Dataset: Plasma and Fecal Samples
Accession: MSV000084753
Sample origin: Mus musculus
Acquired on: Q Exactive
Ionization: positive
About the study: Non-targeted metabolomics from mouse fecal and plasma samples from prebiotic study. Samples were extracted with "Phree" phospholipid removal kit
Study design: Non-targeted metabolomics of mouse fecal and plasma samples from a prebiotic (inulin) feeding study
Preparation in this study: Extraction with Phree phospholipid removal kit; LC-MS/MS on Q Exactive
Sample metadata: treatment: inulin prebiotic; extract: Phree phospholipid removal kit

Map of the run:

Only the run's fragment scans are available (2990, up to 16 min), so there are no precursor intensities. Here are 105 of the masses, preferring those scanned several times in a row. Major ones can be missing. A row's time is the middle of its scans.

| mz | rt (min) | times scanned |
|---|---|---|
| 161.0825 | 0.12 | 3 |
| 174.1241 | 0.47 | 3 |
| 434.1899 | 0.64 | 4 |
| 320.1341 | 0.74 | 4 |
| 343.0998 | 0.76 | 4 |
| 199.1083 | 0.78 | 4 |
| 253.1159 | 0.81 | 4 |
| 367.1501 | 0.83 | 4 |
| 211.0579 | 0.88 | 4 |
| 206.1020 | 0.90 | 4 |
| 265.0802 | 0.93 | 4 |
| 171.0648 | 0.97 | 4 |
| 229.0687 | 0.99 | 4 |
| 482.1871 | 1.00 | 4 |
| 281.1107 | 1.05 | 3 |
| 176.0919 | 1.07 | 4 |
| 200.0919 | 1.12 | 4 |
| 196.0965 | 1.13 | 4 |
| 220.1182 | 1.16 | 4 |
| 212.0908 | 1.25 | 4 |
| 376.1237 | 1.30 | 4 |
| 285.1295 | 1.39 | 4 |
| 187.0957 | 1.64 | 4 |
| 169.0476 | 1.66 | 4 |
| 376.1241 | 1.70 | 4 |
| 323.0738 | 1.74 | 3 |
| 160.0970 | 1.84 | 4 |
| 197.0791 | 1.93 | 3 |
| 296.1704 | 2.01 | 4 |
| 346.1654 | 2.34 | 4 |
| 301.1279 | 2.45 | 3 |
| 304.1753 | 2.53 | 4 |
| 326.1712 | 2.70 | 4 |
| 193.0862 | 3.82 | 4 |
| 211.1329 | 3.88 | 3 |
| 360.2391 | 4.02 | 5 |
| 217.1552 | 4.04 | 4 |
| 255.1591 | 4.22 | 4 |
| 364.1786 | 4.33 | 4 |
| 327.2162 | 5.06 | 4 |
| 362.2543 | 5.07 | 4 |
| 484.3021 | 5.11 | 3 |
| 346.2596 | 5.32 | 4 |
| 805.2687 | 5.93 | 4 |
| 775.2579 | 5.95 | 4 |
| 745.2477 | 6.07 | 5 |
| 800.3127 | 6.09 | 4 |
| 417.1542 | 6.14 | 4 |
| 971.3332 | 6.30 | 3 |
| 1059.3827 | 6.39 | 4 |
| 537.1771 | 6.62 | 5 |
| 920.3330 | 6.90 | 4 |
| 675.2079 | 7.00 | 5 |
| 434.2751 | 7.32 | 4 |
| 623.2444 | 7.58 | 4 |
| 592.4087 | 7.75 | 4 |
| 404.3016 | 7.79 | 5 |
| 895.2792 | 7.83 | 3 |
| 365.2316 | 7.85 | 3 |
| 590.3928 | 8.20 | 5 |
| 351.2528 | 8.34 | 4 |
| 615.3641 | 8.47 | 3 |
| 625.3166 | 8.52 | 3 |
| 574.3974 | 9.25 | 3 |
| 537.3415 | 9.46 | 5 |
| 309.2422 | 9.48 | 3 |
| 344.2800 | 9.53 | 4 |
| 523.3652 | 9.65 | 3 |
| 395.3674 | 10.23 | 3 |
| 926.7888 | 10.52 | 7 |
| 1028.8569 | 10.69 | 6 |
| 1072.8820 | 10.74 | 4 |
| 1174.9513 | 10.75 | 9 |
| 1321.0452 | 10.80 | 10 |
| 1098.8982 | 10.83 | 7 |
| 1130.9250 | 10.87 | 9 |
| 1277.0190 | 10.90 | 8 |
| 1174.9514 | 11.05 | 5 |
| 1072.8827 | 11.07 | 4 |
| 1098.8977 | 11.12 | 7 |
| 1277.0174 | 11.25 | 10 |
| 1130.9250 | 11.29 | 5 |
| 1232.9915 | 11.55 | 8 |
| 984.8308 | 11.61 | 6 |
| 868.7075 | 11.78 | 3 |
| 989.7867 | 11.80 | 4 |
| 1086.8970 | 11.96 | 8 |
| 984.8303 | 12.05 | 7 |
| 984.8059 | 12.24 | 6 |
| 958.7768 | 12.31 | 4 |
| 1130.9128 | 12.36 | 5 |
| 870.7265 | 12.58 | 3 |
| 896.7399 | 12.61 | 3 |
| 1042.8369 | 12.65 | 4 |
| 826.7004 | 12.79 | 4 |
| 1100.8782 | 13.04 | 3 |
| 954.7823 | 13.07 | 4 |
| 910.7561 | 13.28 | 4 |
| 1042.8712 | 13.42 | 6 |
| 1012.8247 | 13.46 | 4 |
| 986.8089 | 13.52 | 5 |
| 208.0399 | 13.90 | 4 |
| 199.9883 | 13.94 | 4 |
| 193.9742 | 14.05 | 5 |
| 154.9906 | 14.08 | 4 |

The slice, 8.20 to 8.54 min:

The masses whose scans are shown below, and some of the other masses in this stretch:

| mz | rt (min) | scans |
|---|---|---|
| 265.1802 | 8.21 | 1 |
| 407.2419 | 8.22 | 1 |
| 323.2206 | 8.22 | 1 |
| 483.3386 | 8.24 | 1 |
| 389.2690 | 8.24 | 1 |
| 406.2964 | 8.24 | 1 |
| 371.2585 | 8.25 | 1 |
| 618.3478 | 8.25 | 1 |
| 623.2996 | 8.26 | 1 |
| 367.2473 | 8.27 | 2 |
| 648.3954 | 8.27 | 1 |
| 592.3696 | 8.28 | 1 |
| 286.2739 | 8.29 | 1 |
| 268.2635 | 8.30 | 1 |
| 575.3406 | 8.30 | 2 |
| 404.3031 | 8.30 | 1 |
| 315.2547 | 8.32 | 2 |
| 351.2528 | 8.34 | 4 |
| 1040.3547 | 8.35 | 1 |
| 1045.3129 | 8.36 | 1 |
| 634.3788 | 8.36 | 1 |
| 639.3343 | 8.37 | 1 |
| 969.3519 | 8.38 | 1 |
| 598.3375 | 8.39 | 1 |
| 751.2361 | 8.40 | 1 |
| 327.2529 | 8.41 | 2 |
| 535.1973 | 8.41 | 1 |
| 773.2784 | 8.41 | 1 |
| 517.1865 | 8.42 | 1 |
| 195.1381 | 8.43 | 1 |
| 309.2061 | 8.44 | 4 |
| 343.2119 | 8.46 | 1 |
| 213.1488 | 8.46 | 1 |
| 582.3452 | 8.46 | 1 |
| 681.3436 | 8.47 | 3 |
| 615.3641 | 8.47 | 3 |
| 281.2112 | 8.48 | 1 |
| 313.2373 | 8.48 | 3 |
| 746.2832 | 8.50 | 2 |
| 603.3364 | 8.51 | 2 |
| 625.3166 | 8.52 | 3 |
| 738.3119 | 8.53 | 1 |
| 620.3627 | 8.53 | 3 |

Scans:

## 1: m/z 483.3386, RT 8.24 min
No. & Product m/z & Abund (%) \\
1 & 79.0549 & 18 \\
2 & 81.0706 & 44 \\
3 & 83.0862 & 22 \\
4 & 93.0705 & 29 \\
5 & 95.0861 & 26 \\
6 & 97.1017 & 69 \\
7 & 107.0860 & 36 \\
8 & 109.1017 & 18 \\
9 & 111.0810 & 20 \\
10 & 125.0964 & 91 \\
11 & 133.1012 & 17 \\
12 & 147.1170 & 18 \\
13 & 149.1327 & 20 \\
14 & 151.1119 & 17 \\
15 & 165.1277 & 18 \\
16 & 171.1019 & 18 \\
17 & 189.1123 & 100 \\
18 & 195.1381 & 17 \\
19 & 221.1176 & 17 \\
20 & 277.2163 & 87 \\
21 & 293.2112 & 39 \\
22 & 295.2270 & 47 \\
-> Fragments with one fitting formula: 171.1019 C9H15O3+, 165.1277 C11H17O+, 151.1119 C10H15O+, 149.1327 C11H17+, 147.1170 C11H15+, 133.1012 C10H13+, 125.0964 C8H13O+, 111.0810 C7H11O+, 109.1017 C8H13+, 107.0860 C8H11+, 97.1017 C7H13+, 95.0861 C7H11+, 93.0705 C7H9+, 83.0862 C6H11+, 81.0706 C6H9+, 79.0549 C6H7+.

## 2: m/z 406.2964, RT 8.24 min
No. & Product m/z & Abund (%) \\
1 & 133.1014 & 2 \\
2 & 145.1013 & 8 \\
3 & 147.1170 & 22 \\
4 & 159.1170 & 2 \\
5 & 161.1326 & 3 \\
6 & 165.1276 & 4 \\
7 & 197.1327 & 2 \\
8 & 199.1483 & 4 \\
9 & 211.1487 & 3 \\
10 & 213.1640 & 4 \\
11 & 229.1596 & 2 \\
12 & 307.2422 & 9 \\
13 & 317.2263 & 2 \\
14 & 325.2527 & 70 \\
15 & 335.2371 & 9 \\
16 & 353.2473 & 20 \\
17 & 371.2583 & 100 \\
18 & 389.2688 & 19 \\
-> Likely 3,12-Diketocholanic acid, CC(CCC(=O)O)C1CCC2C3CCC4CC(=O)CCC4(C)C3CC(=O)C12C (C24H36O4, [M+NH4]+). Confidence 0.72. Class: Steroids and steroid derivatives.
Chance of each structure for C24H36O4 [M+NH4]+: 3,12-Diketocholanic acid, CC(CCC(=O)O)C1CCC2C3CCC4CC(=O)CCC4(C)C3CC(=O)C12C, p=72%; 3,7-Diketocholanic acid, CC(CCC(=O)O)C1CCC2C3C(=O)CC4CC(=O)CCC4(C)C3CCC12C, p=5%; none of these, p=23%
Assigned peaks: 389.2688 = C24H37O4+ loss of NH3; 371.2583 = C24H35O3+ loss of H2O + NH3; 353.2473 = C24H33O2+ loss of 2 H2O + NH3; 335.2371 = C24H31O+; 325.2527 = C23H33O+; 307.2422 = C23H31+; 165.1276 = C11H17O+; 147.1170 = C11H15+; 145.1013 = C11H13+

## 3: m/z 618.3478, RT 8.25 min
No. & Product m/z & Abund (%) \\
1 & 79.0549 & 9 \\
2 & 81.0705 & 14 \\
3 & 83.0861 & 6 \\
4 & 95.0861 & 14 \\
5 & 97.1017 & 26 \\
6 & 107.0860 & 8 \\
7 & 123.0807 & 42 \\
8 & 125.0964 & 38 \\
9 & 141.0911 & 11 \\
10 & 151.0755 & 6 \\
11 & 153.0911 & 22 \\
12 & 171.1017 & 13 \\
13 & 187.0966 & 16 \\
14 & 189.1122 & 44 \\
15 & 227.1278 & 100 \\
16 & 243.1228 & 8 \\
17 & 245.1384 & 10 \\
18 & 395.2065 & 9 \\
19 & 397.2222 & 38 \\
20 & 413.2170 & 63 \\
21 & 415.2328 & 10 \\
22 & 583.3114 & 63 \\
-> Neutral losses: H2O + NH3 to 583.3114. Tentative formulas, best first: C30H52NO12+, score 0.54. If C30H52NO12+: assigned product ions: 583.3114 C30H47O11+, 415.2328 C21H35O8+, 413.2170 C21H33O8+, 397.2222 C21H33O7+, 395.2065 C21H31O7+, 245.1384 C12H21O5+, 243.1228 C12H19O5+, 227.1278 C12H19O4+, 189.1122 C9H17O4+, 187.0966 C9H15O4+, 171.1017 C9H15O3+, 153.0911 C9H13O2+, 151.0755 C9H11O2+, 141.0911 C8H13O2+, 125.0964 C8H13O+, 123.0807 C8H11O+, 107.0860 C8H11+, 97.1017 C7H13+, 95.0861 C7H11+, 83.0861 C6H11+, 81.0705 C6H9+, 79.0549 C6H7+.

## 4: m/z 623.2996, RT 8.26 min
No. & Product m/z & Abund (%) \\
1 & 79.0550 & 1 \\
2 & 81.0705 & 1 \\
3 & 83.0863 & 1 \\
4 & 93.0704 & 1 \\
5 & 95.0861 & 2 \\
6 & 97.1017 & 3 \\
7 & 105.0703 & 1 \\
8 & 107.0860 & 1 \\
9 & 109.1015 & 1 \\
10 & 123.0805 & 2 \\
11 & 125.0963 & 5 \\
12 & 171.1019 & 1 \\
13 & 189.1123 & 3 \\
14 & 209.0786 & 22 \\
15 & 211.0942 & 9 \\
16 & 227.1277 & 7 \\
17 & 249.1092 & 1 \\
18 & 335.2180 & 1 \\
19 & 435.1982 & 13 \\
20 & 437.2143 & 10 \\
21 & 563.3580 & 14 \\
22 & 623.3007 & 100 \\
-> Fragments with one fitting formula: 125.0963 C8H13O+, 123.0805 C8H11O+, 107.0860 C8H11+, 97.1017 C7H13+, 95.0861 C7H11+, 81.0705 C6H9+.

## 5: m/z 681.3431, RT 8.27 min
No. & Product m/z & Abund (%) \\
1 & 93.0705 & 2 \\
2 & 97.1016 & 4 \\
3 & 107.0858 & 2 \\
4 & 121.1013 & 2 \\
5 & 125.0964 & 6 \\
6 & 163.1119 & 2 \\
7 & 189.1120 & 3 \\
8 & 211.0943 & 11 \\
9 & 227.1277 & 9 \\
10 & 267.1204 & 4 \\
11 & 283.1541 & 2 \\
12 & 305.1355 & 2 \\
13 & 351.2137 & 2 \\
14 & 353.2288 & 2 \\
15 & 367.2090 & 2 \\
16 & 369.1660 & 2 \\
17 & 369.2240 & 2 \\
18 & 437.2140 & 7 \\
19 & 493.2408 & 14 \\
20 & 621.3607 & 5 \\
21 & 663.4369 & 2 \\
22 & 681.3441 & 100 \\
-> Fragments with one fitting formula: 163.1119 C11H15O+, 125.0964 C8H13O+, 121.1013 C9H13+, 107.0858 C8H11+, 97.1016 C7H13+, 93.0705 C7H9+. Tentative formulas, best first: C37H54NaO8S+, score 0.19.

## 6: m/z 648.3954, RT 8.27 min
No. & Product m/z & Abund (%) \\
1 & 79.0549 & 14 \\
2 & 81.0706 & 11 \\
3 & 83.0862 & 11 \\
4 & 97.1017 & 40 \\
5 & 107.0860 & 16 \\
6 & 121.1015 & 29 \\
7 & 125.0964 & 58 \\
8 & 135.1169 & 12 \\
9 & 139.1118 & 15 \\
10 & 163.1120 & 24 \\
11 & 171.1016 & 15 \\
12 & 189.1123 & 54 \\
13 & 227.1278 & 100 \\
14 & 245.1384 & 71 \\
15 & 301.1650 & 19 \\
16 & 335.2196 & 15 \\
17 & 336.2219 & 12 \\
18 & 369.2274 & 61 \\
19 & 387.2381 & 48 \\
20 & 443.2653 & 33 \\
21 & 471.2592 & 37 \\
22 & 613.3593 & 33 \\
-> Likely formula C32H54O12 ([M+NH4]+, ion C32H58NO12+). Confidence 0.94.
Assigned peaks: 613.3593 = C32H53O11+ loss of H2O + NH3; 471.2592 = C24H39O9+; 443.2653 = C23H39O8+; 387.2381 = C20H35O7+; 369.2274 = C20H33O6+; 301.1650 = C15H25O6+; 245.1384 = C12H21O5+; 227.1278 = C12H19O4+; 189.1123 = C9H17O4+; 171.1016 = C9H15O3+; 163.1120 = C11H15O+; 139.1118 = C9H15O+; 135.1169 = C10H15+; 125.0964 = C8H13O+; 121.1015 = C9H13+; 107.0860 = C8H11+; 97.1017 = C7H13+; 83.0862 = C6H11+; 81.0706 = C6H9+; 79.0549 = C6H7+

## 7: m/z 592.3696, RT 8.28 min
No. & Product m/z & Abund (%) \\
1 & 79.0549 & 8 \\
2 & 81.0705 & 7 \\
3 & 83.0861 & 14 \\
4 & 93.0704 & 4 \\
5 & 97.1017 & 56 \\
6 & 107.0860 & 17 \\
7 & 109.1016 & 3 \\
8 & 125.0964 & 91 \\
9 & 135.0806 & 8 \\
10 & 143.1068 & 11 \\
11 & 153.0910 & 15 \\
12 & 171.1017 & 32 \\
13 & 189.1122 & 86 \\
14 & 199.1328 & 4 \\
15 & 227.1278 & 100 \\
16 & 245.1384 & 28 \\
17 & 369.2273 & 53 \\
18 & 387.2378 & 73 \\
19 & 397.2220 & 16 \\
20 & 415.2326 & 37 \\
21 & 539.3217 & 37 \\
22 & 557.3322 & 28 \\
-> Likely formula C29H50O11 ([M+NH4]+, ion C29H54NO11+). Confidence 1.00.
Assigned peaks: 557.3322 = C29H49O10+ loss of H2O + NH3; 539.3217 = C29H47O9+ loss of 2 H2O + NH3; 415.2326 = C21H35O8+; 387.2378 = C20H35O7+; 369.2273 = C20H33O6+; 245.1384 = C12H21O5+; 227.1278 = C12H19O4+; 189.1122 = C9H17O4+; 171.1017 = C9H15O3+; 153.0910 = C9H13O2+; 143.1068 = C8H15O2+; 135.0806 = C9H11O+; 125.0964 = C8H13O+; 107.0860 = C8H11+; 97.1017 = C7H13+; 93.0704 = C7H9+; 83.0861 = C6H11+; 81.0705 = C6H9+; 79.0549 = C6H7+

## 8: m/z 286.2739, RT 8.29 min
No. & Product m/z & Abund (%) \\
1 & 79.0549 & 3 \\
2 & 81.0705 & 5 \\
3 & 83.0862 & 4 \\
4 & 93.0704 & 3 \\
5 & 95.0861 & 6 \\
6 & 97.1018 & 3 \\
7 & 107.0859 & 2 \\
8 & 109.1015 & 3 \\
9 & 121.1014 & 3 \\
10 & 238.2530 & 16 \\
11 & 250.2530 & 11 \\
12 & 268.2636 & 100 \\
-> Likely formula C17H35NO2 ([M+H]+, ion C17H36NO2+). Confidence 1.00.
Assigned peaks: 268.2636 = C17H34NO+ loss of H2O; 250.2530 = C17H32N+ loss of 2 H2O; 238.2530 = C16H32N+ loss of CH4O2; 95.0861 = C7H11+; 81.0705 = C6H9+

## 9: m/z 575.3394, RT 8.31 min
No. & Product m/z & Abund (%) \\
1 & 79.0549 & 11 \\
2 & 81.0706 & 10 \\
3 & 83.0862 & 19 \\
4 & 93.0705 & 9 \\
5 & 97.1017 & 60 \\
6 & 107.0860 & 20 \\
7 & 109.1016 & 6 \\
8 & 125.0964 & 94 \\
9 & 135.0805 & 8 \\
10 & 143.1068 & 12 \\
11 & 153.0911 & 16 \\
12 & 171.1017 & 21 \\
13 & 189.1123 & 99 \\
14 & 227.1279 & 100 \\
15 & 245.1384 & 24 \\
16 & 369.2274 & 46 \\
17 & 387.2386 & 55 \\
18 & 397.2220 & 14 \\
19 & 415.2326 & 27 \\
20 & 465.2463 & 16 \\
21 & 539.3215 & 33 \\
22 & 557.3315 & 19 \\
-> Tentative composition C29H51O11+.
Assigned peaks: 557.3315 = C29H49O10+ loss of H2O; 539.3215 = C29H47O9+ loss of 2 H2O; 415.2326 = C21H35O8+; 397.2220 = C21H33O7+; 387.2386 = C20H35O7+; 369.2274 = C20H33O6+; 245.1384 = C12H21O5+; 227.1279 = C12H19O4+; 189.1123 = C9H17O4+; 171.1017 = C9H15O3+; 153.0911 = C9H13O2+; 143.1068 = C8H15O2+; 135.0805 = C9H11O+; 125.0964 = C8H13O+; 109.1016 = C8H13+; 107.0860 = C8H11+; 97.1017 = C7H13+; 93.0705 = C7H9+; 83.0862 = C6H11+; 81.0706 = C6H9+; 79.0549 = C6H7+

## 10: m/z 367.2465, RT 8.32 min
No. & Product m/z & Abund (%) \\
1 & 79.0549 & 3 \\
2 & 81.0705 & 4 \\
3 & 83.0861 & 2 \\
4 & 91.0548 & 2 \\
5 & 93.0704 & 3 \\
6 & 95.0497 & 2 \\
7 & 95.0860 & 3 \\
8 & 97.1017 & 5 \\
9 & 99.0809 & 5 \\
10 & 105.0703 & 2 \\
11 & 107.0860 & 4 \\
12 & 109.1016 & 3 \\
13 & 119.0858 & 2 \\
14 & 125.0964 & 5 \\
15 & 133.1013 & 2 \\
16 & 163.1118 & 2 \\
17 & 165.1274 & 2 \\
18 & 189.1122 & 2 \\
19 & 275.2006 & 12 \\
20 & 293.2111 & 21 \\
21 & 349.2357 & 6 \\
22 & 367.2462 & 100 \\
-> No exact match. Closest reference: FA 18:2;O3 ([M+H-H2O]+ 311.2217), shifted by +56.0262 (+C3H4O). Ion formula C21H35O5+. Treat the relationship as a lead only.
Assigned peaks: 367.2462 = precursor; 293.2111 = C18H29O3+ loss of C3H6O2; 275.2006 = C18H27O2+ loss of C3H8O3; 165.1274 = C11H17O+; 163.1118 = C11H15O+; 133.1013 = C10H13+; 125.0964 = C8H13O+; 119.0858 = C9H11+; 109.1016 = C8H13+; 107.0860 = C8H11+; 105.0703 = C8H9+; 97.1017 = C7H13+; 95.0860 = C7H11+; 95.0497 = C6H7O+; 93.0704 = C7H9+; 91.0548 = C7H7+; 83.0861 = C6H11+; 81.0705 = C6H9+; 79.0549 = C6H7+

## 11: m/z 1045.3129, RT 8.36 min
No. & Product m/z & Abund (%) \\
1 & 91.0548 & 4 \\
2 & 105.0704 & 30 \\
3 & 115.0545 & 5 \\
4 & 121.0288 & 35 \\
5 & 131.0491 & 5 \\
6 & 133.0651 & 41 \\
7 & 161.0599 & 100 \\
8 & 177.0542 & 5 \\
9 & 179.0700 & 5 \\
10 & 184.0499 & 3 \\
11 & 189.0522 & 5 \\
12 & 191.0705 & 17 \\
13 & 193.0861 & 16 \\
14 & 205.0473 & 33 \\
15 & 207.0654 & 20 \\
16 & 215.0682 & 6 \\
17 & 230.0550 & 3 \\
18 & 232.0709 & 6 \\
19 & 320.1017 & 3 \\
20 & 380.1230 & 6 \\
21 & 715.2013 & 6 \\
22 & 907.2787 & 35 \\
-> Fragments with one fitting formula: 115.0545 C9H7+, 105.0704 C8H9+.

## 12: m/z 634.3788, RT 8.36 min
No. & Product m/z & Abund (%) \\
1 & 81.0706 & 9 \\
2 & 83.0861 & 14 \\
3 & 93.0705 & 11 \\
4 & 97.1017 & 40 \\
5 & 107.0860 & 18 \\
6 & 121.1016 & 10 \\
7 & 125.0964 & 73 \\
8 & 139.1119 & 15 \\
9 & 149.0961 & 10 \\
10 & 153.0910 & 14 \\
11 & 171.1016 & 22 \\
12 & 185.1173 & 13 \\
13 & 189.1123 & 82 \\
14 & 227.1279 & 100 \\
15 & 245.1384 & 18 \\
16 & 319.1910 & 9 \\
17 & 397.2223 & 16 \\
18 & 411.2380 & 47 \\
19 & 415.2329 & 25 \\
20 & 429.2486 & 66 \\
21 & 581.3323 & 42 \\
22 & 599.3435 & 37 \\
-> Tentative composition C31H56NO12+.
Assigned peaks: 599.3435 = C31H51O11+ loss of H2O + NH3; 581.3323 = C31H49O10+ loss of 2 H2O + NH3; 429.2486 = C22H37O8+; 415.2329 = C21H35O8+; 411.2380 = C22H35O7+; 397.2223 = C21H33O7+; 319.1910 = C19H27O4+; 245.1384 = C12H21O5+; 227.1279 = C12H19O4+; 189.1123 = C9H17O4+; 185.1173 = C10H17O3+; 171.1016 = C9H15O3+; 153.0910 = C9H13O2+; 149.0961 = C10H13O+; 139.1119 = C9H15O+; 125.0964 = C8H13O+; 121.1016 = C9H13+; 107.0860 = C8H11+; 97.1017 = C7H13+; 93.0705 = C7H9+; 83.0861 = C6H11+; 81.0706 = C6H9+

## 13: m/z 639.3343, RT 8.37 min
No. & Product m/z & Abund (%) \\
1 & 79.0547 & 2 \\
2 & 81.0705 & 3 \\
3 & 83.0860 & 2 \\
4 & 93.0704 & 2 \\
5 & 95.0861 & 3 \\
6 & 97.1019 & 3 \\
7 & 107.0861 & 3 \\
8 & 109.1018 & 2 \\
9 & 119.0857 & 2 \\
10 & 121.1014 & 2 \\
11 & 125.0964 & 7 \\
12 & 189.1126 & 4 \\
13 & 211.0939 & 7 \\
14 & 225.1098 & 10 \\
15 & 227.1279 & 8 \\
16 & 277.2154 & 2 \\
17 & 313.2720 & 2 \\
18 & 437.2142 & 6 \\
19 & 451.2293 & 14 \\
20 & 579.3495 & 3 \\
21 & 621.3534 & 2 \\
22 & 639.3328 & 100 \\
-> Ion formula C31H52NaO12+; adduct and structure open. This ion alone may not settle the call. Confidence 0.97.
Assigned peaks: 639.3328 = precursor; 437.2142 = C21H34NaO8+; 277.2154 = C16H30NaO2+; 227.1279 = C12H19O4+; 225.1098 = C10H18NaO4+; 211.0939 = C9H16NaO4+; 189.1126 = C9H17O4+; 125.0964 = C8H13O+; 121.1014 = C9H13+; 119.0857 = C9H11+; 109.1018 = C8H13+; 107.0861 = C8H11+; 97.1019 = C7H13+; 95.0861 = C7H11+; 93.0704 = C7H9+; 83.0860 = C6H11+; 81.0705 = C6H9+; 79.0547 = C6H7+

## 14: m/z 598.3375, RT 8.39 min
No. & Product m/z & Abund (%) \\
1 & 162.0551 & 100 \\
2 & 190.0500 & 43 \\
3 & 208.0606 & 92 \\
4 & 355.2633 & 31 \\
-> Tentative formulas, best first: C34H48NO8+, score 0.83; C27H53NO11P+, score 0.11. If C34H48NO8+: peaks explained: 355.2633 C24H35O2+, 208.0606 C10H10NO4+, 190.0500 C10H8NO3+, 162.0551 C9H8NO2+.

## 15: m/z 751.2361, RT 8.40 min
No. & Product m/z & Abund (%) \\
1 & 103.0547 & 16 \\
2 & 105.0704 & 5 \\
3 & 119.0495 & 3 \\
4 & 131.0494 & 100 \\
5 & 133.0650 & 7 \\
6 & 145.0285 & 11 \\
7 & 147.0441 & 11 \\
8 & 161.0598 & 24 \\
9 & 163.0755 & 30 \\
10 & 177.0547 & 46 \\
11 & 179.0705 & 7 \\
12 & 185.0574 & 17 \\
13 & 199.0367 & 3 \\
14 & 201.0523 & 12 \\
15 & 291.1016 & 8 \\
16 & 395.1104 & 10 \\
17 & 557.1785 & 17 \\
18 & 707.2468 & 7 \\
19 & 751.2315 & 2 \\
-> Likely formula C40H40O13 ([M+Na]+, ion C40H40NaO13+). Confidence 0.92.
Chance of each structure for C40H40O13 [M+Na]+: COc1cc(C=CC(=O)OCC=Cc2ccc(OC(COC(=O)C=Cc3ccc(O)c(OC)c3)C(O)c3ccc(O)c(OC)c3)c(OC)c2)ccc1O (in silico), p=19%; none of these, p=81%
Assigned peaks: 751.2315 = precursor; 707.2468 = C39H40NaO11+ loss of CO2; 557.1785 = C30H30NaO9+; 395.1104 = C20H20NaO7+; 291.1016 = C19H15O3+; 201.0523 = C10H10NaO3+; 185.0574 = C10H10NaO2+; 179.0705 = C10H11O3+; 177.0547 = C10H9O3+; 163.0755 = C10H11O2+; 161.0598 = C10H9O2+; 147.0441 = C9H7O2+; 145.0285 = C9H5O2+; 133.0650 = C9H9O+; 131.0494 = C9H7O+; 105.0704 = C8H9+; 103.0547 = C8H7+

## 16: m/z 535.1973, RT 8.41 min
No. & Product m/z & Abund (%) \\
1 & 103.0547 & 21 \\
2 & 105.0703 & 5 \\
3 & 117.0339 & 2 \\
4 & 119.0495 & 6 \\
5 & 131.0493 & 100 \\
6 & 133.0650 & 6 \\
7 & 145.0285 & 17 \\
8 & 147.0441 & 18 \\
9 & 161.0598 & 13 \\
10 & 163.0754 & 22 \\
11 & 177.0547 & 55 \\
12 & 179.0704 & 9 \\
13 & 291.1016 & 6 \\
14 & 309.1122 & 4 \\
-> Tentative composition C30H31O9+. Confidence 0.82.
Assigned peaks: 309.1122 = C19H17O4+; 291.1016 = C19H15O3+; 179.0704 = C10H11O3+; 177.0547 = C10H9O3+; 163.0754 = C10H11O2+; 161.0598 = C10H9O2+; 147.0441 = C9H7O2+; 145.0285 = C9H5O2+; 133.0650 = C9H9O+; 131.0493 = C9H7O+; 119.0495 = C8H7O+; 105.0703 = C8H9+; 103.0547 = C8H7+

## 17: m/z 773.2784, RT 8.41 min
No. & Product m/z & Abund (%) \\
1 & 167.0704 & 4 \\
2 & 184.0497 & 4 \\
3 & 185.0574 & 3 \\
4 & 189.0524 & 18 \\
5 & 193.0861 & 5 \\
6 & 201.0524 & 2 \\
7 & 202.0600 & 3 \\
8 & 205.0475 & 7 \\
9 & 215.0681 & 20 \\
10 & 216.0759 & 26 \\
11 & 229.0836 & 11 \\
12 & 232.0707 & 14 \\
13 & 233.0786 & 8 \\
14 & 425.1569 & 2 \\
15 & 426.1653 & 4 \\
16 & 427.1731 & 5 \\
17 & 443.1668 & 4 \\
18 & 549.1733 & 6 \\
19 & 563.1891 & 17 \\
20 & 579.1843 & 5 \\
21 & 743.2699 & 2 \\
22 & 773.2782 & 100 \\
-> Likely formula C40H46O14 ([M+Na]+, ion C40H46NaO14+). Confidence 0.91.
Assigned peaks: 773.2782 = precursor; 743.2699 = C39H44NaO13+ loss of CH2O; 579.1843 = C29H32NaO11+; 563.1891 = C29H32NaO10+; 549.1733 = C28H30NaO10+; 427.1731 = C22H28NaO7+; 426.1653 = C22H27NaO7+•; 425.1569 = C22H26NaO7+; 233.0786 = C11H14NaO4+; 232.0707 = C11H13NaO4+•; 229.0836 = C12H14NaO3+; 216.0759 = C11H13NaO3+•; 215.0681 = C11H12NaO3+; 205.0475 = C9H10NaO4+; 202.0600 = C10H11NaO3+•; 201.0524 = C10H10NaO3+; 193.0861 = C11H13O3+; 189.0524 = C9H10NaO3+; 185.0574 = C10H10NaO2+; 184.0497 = C10H9NaO2+•; 167.0704 = C9H11O3+

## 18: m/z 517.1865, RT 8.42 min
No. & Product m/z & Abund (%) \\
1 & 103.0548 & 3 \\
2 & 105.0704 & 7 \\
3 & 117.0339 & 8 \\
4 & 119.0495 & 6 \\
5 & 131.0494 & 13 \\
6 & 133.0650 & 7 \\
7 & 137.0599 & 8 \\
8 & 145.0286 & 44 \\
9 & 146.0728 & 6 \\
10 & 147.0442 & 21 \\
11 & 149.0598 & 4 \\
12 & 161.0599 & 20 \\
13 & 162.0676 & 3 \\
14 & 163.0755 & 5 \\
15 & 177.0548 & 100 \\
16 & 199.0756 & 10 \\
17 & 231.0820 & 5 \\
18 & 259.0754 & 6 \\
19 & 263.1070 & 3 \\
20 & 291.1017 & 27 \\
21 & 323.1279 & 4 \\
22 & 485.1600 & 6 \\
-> Tentative composition C30H29O8+. Confidence 0.84.
Assigned peaks: 485.1600 = C29H25O7+ loss of CH4O; 291.1017 = C19H15O3+; 259.0754 = C18H11O2+; 199.0756 = C13H11O2+; 177.0548 = C10H9O3+; 163.0755 = C10H11O2+; 161.0599 = C10H9O2+; 147.0442 = C9H7O2+; 145.0286 = C9H5O2+; 137.0599 = C8H9O2+; 133.0650 = C9H9O+; 131.0494 = C9H7O+; 119.0495 = C8H7O+; 117.0339 = C8H5O+; 105.0704 = C8H9+

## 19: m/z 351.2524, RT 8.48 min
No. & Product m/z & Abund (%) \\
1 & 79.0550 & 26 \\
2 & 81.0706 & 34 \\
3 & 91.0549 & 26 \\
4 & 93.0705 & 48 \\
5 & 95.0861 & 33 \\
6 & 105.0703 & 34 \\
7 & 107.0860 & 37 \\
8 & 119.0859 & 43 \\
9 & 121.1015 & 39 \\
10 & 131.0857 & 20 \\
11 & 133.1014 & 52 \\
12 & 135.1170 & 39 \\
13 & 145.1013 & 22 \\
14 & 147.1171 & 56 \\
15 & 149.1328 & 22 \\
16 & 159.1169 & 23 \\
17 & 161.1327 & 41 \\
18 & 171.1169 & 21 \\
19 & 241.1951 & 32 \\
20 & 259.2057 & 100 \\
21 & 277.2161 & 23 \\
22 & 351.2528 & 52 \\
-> Likely formula C21H34O4 ([M+H]+, ion C21H35O4+). Confidence 0.92.
Assigned peaks: 351.2528 = precursor; 277.2161 = C18H29O2+ loss of C3H6O2; 259.2057 = C18H27O+ loss of C3H8O3; 241.1951 = C18H25+; 171.1169 = C13H15+; 161.1327 = C12H17+; 159.1169 = C12H15+; 149.1328 = C11H17+; 147.1171 = C11H15+; 145.1013 = C11H13+; 135.1170 = C10H15+; 133.1014 = C10H13+; 131.0857 = C10H11+; 121.1015 = C9H13+; 119.0859 = C9H11+; 107.0860 = C8H11+; 105.0703 = C8H9+; 95.0861 = C7H11+; 93.0705 = C7H9+; 91.0549 = C7H7+; 81.0706 = C6H9+; 79.0550 = C6H7+

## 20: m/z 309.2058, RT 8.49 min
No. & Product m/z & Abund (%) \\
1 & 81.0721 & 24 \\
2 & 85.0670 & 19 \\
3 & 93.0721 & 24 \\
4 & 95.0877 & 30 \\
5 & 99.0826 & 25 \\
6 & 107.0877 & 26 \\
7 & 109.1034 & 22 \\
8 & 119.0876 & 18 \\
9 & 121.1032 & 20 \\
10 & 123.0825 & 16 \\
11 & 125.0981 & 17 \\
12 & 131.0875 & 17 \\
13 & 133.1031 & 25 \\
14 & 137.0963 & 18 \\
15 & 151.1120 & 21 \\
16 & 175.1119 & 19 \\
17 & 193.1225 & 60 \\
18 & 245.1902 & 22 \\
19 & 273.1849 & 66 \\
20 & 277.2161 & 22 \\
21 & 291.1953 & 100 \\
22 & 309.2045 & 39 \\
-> Ion formula C18H29O4+; adduct and structure open. Confidence 0.98.
Assigned peaks: 309.2045 = precursor; 291.1953 = C18H27O3+ loss of H2O; 273.1849 = C18H25O2+ loss of 2 H2O; 245.1902 = C17H25O+ loss of CH2O2 + H2O; 193.1225 = C12H17O2+; 175.1119 = C12H15O+; 151.1120 = C10H15O+; 137.0963 = C9H13O+

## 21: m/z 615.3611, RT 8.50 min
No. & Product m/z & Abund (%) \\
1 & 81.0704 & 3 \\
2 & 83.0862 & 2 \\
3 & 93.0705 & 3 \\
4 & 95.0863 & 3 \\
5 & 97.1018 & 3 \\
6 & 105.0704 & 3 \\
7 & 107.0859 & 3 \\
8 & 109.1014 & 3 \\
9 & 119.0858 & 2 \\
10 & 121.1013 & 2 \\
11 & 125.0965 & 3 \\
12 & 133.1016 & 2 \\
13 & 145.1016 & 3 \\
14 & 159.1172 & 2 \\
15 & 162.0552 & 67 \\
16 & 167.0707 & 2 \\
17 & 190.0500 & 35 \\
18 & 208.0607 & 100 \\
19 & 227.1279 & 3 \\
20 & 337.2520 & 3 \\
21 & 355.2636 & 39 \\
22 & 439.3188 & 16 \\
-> Tentative composition C34H51N2O8+. Confidence 0.65. Class: Steroids and steroid derivatives.
Assigned peaks: 439.3188 = C24H43N2O5+; 355.2636 = C24H35O2+; 208.0607 = C10H10NO4+; 190.0500 = C10H8NO3+; 162.0552 = C9H8NO2+

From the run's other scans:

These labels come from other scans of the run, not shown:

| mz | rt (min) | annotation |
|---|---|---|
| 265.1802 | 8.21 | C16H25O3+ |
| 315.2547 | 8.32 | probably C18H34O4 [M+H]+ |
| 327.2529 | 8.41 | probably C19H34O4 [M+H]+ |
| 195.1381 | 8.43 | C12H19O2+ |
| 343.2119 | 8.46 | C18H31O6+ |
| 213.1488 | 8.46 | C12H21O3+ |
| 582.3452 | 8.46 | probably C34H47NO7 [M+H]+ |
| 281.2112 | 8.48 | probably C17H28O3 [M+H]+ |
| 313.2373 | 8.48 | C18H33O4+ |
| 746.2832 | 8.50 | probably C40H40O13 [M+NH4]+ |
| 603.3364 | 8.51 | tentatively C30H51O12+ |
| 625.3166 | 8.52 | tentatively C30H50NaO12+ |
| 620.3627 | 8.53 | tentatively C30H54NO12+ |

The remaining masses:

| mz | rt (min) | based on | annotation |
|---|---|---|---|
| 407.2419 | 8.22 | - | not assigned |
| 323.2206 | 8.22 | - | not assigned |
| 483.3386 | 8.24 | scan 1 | not assigned |
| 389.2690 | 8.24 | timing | probably [M+H]+ of the molecule that gives 406.2964 (likely 3,12-Diketocholanic acid) |
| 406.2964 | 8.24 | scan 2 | likely 3,12-Diketocholanic acid, C24H36O4 [M+NH4]+ |
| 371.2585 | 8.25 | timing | probably [M+H-H2O]+ of the molecule that gives 406.2964 (likely 3,12-Diketocholanic acid) |
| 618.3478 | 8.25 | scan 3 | not assigned |
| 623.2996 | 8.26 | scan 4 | not assigned |
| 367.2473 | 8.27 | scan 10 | C21H35O5+ |
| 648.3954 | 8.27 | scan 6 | probably C32H54O12 [M+NH4]+ |
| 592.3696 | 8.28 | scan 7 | probably C29H50O11 [M+NH4]+ |
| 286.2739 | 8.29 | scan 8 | probably C17H35NO2 [M+H]+ |
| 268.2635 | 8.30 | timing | probably [M+H-H2O]+ of the molecule that gives 286.2739 (C17H35NO2) |
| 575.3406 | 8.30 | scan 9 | tentatively C29H51O11+ |
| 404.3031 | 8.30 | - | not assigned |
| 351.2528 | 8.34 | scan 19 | probably C21H34O4 [M+H]+ |
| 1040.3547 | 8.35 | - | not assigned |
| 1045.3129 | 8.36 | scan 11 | not assigned |
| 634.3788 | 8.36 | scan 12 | tentatively C31H56NO12+ |
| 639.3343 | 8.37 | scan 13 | probably C31H52NaO12+ |
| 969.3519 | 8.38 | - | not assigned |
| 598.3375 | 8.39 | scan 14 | not assigned |
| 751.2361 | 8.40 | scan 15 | probably C40H40O13 [M+Na]+ |
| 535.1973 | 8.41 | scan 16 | tentatively C30H31O9+ |
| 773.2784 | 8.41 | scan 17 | probably C40H46O14 [M+Na]+ |
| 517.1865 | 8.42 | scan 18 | tentatively C30H29O8+ |
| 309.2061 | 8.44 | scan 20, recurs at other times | C18H29O4+ (perhaps background, or a peak's tail) |
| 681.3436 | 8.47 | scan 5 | not assigned |
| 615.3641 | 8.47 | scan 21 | tentatively C34H51N2O8+ |
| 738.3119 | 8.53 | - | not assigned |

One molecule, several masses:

- At 8.24 min, 3 masses probably come from one molecule, likely 3,12-Diketocholanic acid (C24H36O4): 406.2964 [M+NH4]+, 389.2690 [M+H]+ and 371.2585 [M+H-H2O]+.
- At 8.29 min, 2 masses probably come from one molecule, C17H35NO2: 286.2739 [M+H]+ and 268.2635 [M+H-H2O]+.